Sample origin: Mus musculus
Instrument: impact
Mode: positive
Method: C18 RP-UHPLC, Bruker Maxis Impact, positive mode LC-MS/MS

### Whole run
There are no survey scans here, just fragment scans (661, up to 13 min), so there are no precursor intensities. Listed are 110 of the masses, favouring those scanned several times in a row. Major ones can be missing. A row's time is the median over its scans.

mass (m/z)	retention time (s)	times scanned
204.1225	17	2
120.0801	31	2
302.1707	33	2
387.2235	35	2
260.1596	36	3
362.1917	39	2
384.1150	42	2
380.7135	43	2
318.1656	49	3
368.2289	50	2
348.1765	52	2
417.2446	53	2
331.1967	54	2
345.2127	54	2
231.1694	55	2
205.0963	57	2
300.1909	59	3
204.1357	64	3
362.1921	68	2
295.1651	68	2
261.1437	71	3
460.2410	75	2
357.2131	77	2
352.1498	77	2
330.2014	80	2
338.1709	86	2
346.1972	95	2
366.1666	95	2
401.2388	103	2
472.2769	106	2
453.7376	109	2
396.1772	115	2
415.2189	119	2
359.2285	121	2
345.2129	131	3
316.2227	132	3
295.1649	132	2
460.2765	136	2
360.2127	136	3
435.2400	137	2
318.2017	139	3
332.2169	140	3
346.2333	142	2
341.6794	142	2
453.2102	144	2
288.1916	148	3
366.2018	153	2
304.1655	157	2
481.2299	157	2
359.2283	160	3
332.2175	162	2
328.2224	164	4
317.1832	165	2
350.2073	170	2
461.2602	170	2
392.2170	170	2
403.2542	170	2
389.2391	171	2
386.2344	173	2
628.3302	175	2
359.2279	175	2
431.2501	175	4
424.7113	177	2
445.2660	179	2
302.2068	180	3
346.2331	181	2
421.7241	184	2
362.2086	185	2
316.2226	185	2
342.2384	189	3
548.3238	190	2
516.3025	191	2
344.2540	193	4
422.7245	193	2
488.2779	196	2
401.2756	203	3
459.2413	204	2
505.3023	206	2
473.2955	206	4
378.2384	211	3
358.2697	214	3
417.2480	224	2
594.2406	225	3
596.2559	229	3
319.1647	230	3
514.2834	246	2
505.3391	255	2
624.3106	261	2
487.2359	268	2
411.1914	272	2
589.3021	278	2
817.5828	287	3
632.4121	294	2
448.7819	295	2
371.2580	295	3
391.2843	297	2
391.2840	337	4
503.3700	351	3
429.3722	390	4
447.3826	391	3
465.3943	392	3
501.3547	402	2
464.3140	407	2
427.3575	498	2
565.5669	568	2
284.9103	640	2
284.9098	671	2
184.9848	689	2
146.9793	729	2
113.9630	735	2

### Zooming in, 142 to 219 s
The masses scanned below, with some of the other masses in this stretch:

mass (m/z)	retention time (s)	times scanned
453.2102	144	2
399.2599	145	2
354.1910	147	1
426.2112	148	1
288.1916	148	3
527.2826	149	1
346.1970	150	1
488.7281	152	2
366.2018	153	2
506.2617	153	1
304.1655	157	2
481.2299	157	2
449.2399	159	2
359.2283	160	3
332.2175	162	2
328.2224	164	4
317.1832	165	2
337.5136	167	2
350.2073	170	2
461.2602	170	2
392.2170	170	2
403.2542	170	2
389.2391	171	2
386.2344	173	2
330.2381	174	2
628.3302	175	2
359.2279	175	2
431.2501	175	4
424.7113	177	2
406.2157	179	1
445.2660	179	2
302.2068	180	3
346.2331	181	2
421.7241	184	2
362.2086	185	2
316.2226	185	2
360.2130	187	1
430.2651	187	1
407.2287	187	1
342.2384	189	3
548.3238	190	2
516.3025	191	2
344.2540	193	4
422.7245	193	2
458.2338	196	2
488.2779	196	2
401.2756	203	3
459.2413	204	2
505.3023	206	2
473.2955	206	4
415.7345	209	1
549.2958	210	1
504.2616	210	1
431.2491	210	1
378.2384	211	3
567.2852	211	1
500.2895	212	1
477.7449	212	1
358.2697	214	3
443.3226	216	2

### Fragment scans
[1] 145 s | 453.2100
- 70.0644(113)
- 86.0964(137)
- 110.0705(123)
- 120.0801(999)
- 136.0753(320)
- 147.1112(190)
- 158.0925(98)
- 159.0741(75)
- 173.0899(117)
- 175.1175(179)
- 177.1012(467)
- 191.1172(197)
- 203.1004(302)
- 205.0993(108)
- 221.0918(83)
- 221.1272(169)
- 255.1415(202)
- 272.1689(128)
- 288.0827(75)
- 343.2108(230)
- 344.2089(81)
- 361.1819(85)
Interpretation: Fragments with one fitting formula: 147.1112 C6H15N2O2+, 136.0753 C8H10NO+, 110.0705 C5H8N3+, 86.0964 C5H12N+, 70.0644 C4H8N+. No formula scored well. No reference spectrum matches.

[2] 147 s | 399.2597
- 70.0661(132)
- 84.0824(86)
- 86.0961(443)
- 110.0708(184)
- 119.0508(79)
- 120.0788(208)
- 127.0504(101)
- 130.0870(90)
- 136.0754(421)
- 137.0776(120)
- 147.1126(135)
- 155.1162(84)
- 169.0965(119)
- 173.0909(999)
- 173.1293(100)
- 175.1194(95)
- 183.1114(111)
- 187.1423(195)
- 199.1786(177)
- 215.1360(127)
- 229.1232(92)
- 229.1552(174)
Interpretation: Ion formula probably C19H35N4O5+. Estimated probability 0.81.

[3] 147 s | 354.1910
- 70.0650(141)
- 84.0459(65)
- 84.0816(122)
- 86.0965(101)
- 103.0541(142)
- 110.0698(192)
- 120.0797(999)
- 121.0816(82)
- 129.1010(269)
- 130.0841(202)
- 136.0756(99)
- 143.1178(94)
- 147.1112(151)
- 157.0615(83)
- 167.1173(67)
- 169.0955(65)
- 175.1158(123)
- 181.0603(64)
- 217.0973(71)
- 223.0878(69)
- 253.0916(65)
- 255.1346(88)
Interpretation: Fragments with one fitting formula: 147.1112 C6H15N2O2+, 110.0698 C5H8N3+, 103.0541 C8H7+, 86.0965 C5H12N+, 70.0650 C4H8N+. No formula scored well. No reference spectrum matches.

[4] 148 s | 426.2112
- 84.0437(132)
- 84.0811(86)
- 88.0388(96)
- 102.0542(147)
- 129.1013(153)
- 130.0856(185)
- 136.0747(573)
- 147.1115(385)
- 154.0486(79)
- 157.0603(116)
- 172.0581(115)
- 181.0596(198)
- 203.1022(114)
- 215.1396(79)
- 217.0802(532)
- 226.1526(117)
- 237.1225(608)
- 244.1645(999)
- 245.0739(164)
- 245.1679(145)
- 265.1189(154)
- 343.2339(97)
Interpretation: Fragments with one fitting formula: 157.0603 C6H9N2O3+, 147.1115 C6H15N2O2+, 130.0856 C6H12NO2+, 102.0542 C4H8NO2+, 84.0437 C4H6NO+. No formula scored well. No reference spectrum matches.

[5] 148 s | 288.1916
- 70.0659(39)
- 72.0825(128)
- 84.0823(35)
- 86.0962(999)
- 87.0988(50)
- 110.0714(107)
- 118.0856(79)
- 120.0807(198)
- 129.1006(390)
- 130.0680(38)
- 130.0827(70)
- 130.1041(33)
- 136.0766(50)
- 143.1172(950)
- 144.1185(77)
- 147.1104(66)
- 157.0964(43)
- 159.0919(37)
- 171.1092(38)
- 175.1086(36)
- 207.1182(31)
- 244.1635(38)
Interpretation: Ion C13H26N3O4+, likely [M+H]+ of C13H25N3O4; structure open. Estimated probability 0.98.
Structure candidates for C13H25N3O4 [M+H]+, most likely first: Gly-Ile-Val, CCC(C)C(NC(=O)CN)C(=O)NC(C(=O)O)C(C)C, p=0.08 | Gly-Leu-Val, CC(C)CC(NC(=O)CN)C(=O)NC(C(=O)O)C(C)C, p=0.05 | Leu-Gly-Val, CC(C)CC(N)C(=O)NCC(=O)NC(C(=O)O)C(C)C, p=0.04 | none of these, p=0.83

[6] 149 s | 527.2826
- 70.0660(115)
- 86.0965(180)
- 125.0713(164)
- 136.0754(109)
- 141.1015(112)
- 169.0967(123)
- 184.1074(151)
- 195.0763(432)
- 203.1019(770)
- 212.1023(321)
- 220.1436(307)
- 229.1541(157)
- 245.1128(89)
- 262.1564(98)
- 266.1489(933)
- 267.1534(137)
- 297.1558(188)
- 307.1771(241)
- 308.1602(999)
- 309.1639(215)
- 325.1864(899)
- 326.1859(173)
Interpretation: Ion C23H39N6O8+, likely [M+H]+ of C23H38N6O8; structure open. Estimated probability 0.91.
Structure candidates for C23H38N6O8 [M+H]+, most likely first: CC(C)CC(NC(=O)C1CCCN1C(=O)C(N)CC(N)=O)C(=O)N1CCCC1C(=O)NC(CO)C(=O)O (in silico), p=0.07 | CCC(C)C(NC(=O)C1CCCN1C(=O)C(N)CC(N)=O)C(=O)N1CCCC1C(=O)NC(CO)C(=O)O (in silico), p=0.04 | none of these, p=0.89

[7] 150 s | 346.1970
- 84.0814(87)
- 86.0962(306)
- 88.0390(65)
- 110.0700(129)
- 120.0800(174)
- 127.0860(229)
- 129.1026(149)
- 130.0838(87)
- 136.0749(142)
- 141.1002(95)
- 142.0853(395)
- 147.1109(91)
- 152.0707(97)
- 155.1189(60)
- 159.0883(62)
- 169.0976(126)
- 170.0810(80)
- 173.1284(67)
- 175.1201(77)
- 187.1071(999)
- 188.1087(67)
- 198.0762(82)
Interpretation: Ion C15H28N3O6+, likely [M+H]+ of C15H27N3O6; structure open. Estimated probability 0.96.

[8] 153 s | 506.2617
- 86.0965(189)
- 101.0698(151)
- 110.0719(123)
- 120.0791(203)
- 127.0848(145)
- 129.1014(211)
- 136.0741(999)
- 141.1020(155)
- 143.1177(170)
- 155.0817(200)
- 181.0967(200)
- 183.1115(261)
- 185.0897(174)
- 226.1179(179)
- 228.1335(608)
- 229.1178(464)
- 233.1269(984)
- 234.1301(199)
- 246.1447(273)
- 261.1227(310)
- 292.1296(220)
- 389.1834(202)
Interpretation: Fragments with one fitting formula: 143.1177 C7H15N2O+, 141.1020 C7H13N2O+, 129.1014 C6H13N2O+, 101.0698 C4H9N2O+, 86.0965 C5H12N+. No formula scored well. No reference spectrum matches.

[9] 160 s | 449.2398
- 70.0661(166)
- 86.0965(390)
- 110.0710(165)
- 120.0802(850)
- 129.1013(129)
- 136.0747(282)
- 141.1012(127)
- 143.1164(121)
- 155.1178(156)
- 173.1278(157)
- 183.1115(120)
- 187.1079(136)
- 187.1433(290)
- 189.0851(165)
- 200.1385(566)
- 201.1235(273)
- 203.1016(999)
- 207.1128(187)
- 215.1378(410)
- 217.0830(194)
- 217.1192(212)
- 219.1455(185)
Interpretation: Ion C22H33N4O6+, likely [M+H]+ of C22H32N4O6; structure open. Estimated probability 0.90. Class: Polypeptides.
Structure candidates for C22H32N4O6 [M+H]+, most likely first: CC(C)C(N)C(=O)NC(Cc1ccccc1)C(=O)N1CCCC1C(=O)NC(CO)C(=O)O (in silico), p=0.08 | CC(C)C(NC(=O)C(N)Cc1ccccc1)C(=O)N1CCCC1C(=O)NC(CO)C(=O)O (in silico), p=0.07 | none of these, p=0.85

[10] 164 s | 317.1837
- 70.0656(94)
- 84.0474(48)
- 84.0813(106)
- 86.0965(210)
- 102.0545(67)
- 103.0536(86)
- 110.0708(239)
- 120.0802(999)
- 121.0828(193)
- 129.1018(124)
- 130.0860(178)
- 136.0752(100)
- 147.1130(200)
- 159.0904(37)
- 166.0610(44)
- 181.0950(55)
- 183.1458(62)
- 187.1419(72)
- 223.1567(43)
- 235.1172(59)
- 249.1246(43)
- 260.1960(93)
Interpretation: Fragments with one fitting formula: 136.0752 C8H10NO+, 130.0860 C6H12NO2+, 129.1018 C6H13N2O+, 103.0536 C8H7+, 86.0965 C5H12N+. No formula scored well. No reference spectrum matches.

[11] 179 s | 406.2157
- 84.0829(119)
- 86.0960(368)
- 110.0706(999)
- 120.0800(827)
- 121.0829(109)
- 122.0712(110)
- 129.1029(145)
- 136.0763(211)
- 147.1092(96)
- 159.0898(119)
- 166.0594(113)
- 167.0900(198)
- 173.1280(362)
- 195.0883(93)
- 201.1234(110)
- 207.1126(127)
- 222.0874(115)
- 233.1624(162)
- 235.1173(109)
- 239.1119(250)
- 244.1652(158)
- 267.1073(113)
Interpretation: Ion formula probably C21H32N3O3S+. Estimated probability 0.52.

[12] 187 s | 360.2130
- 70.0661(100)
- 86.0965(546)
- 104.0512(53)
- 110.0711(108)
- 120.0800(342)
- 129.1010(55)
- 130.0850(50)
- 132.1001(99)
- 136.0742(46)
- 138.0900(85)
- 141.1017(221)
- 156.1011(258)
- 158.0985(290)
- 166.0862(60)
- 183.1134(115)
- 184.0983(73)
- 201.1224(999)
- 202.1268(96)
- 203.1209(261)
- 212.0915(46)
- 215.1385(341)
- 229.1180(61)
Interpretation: Tentatively Asp-Leu-Ile, CCC(C)C(NC(=O)C(CC(C)C)NC(=O)C(N)CC(=O)O)C(=O)O or a related isomer (C16H29N3O6, [M+H]+). Estimated probability 0.50. Class: Polypeptides.

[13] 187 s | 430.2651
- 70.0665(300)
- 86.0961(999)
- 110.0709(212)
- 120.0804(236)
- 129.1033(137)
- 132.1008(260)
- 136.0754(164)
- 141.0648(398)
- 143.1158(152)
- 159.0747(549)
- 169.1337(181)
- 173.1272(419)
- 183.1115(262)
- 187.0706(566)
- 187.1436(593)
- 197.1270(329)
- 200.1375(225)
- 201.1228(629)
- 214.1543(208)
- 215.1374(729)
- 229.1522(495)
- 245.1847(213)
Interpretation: Ion formula probably C19H36N5O6+. Estimated probability 0.55.

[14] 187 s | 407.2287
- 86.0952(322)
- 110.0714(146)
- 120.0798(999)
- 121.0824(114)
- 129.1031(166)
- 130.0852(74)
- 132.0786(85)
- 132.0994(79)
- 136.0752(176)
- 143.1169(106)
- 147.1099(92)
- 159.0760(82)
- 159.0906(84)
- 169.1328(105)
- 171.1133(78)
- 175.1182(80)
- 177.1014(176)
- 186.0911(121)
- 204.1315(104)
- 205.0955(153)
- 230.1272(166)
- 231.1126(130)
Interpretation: Ion C20H31N4O5+, likely [M+H]+ of C20H30N4O5; structure open. Estimated probability 0.77.
Structure candidates for C20H30N4O5 [M+H]+, most likely first: CC(C)CC(NC(=O)C(Cc1ccccc1)NC(=O)CNC(=O)C(C)N)C(=O)O, p=0.06 | Phe-Gln-Ile, CCC(C)C(NC(=O)C(CCC(N)=O)NC(=O)C(N)Cc1ccccc1)C(=O)O, p=0.04 | none of these, p=0.90

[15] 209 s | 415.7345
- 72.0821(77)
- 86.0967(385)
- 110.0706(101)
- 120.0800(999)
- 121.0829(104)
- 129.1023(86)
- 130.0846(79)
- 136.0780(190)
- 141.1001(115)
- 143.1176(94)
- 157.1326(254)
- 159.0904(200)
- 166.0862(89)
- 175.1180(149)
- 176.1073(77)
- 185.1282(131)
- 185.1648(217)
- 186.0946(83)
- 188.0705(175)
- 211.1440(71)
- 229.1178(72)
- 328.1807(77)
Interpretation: Fragments with one fitting formula: 159.0904 C10H11N2+, 157.1326 C8H17N2O+, 143.1176 C7H15N2O+, 110.0706 C5H8N3+, 86.0967 C5H12N+. No formula scored well. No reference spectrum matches.

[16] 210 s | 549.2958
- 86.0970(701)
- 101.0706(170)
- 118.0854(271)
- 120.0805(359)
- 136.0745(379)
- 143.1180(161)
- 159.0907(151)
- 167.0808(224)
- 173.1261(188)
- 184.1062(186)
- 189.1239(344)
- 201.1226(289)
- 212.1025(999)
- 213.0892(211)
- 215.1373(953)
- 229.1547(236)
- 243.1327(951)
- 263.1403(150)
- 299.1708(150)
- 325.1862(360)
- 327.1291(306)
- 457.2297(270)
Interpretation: Fragments with one fitting formula: 167.0808 C8H11N2O2+, 159.0907 C10H11N2+, 118.0854 C5H12NO2+, 101.0706 C4H9N2O+. No formula scored well. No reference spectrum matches.

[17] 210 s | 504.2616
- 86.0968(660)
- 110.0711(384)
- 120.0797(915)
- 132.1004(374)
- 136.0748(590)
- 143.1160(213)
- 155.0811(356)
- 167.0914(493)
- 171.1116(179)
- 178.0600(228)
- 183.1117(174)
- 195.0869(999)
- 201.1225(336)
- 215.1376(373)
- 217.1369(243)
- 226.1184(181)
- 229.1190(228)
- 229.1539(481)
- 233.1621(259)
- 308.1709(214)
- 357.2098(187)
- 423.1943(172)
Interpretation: Fragments with one fitting formula: 136.0748 C8H10NO+. No formula scored well. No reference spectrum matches.

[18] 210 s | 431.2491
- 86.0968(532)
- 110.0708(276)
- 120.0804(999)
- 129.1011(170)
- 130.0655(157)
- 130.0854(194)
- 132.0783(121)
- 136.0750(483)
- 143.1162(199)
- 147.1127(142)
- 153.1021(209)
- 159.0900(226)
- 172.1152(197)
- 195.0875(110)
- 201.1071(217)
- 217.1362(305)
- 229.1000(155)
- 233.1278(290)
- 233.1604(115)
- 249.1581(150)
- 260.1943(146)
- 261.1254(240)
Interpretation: Fragments with one fitting formula: 159.0900 C10H11N2+, 153.1021 C8H13N2O+, 136.0750 C8H10NO+, 130.0854 C6H12NO2+. No formula scored well. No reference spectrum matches.

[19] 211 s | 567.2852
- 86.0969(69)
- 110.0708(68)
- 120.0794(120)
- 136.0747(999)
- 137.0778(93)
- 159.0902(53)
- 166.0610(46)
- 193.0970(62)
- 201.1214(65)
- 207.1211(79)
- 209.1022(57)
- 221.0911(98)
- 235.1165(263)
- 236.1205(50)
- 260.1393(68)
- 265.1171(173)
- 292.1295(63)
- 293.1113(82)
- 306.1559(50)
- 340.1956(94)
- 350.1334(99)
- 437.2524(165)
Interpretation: Fragments with one fitting formula: 159.0902 C10H11N2+. No formula scored well. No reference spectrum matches.

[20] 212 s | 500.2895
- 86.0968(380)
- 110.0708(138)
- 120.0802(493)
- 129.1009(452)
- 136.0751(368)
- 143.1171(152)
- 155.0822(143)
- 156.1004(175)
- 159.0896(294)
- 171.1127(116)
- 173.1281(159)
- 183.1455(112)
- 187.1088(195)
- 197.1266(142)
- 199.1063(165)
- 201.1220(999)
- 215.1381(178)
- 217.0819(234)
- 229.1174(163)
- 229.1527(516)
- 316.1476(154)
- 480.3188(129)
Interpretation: Fragments with one fitting formula: 143.1171 C7H15N2O+, 136.0751 C8H10NO+. No formula scored well. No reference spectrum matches.

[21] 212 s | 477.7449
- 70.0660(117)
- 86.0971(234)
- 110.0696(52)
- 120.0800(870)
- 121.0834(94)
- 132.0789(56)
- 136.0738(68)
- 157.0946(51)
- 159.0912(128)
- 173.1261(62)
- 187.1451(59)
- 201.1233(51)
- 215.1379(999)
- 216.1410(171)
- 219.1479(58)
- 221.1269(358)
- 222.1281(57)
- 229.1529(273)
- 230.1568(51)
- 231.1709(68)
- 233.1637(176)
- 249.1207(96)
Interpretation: Fragments with one fitting formula: 159.0912 C10H11N2+. No formula scored well. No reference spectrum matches.

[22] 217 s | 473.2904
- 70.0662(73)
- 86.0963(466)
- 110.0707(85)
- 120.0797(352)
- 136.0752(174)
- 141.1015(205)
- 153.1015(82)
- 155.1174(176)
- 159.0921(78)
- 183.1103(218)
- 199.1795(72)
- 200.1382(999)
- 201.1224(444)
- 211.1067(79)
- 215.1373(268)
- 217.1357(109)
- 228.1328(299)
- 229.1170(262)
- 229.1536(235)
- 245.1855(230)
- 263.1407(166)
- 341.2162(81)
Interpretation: Fragments with one fitting formula: 155.1174 C8H15N2O+, 141.1015 C7H13N2O+, 136.0752 C8H10NO+, 110.0707 C5H8N3+, 86.0963 C5H12N+. No formula scored well. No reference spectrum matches.

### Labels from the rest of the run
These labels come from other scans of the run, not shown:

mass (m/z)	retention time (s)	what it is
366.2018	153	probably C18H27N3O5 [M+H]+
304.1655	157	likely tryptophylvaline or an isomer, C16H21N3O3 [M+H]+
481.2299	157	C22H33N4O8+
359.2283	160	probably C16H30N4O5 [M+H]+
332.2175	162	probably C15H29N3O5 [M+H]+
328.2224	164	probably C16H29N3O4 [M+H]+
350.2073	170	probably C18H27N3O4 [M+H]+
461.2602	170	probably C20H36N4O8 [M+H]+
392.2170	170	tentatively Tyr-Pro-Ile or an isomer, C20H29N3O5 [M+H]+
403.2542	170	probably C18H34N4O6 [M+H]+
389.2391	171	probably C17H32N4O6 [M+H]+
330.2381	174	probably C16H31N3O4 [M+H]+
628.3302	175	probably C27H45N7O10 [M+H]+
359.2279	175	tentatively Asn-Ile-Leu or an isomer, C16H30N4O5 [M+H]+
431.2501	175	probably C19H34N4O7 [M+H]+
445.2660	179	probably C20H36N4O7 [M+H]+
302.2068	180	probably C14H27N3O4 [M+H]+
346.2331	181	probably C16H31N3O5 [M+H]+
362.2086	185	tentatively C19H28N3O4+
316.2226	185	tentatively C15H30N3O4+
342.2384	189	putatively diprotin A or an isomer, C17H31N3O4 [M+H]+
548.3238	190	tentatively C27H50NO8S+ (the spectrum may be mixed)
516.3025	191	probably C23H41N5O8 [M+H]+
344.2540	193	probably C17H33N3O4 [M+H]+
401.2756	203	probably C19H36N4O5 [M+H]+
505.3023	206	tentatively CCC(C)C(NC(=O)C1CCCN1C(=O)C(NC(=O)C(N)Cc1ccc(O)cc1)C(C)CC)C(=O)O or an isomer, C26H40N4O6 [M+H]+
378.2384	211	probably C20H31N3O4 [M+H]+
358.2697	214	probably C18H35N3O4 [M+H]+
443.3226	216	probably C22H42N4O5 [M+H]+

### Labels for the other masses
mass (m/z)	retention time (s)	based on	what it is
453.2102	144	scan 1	unknown
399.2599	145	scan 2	tentatively C19H35N4O5+
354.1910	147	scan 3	unknown
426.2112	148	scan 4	unknown
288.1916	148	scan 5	probably C13H25N3O4 [M+H]+
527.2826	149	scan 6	probably C23H38N6O8 [M+H]+
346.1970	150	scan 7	probably C15H27N3O6 [M+H]+
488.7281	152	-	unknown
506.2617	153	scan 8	unknown
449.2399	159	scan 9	probably C22H32N4O6 [M+H]+
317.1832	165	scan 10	unknown
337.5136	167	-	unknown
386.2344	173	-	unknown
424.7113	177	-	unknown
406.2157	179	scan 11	tentatively C21H32N3O3S+
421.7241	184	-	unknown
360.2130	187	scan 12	tentatively Asp-Leu-Ile or an isomer, C16H29N3O6 [M+H]+
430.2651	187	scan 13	tentatively C19H36N5O6+
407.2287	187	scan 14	probably C20H30N4O5 [M+H]+
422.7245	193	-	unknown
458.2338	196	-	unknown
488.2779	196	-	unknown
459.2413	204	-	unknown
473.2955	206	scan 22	unknown
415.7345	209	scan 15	unknown
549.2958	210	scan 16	unknown
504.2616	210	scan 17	unknown
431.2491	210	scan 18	unknown
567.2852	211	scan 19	unknown
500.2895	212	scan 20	unknown
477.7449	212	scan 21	unknown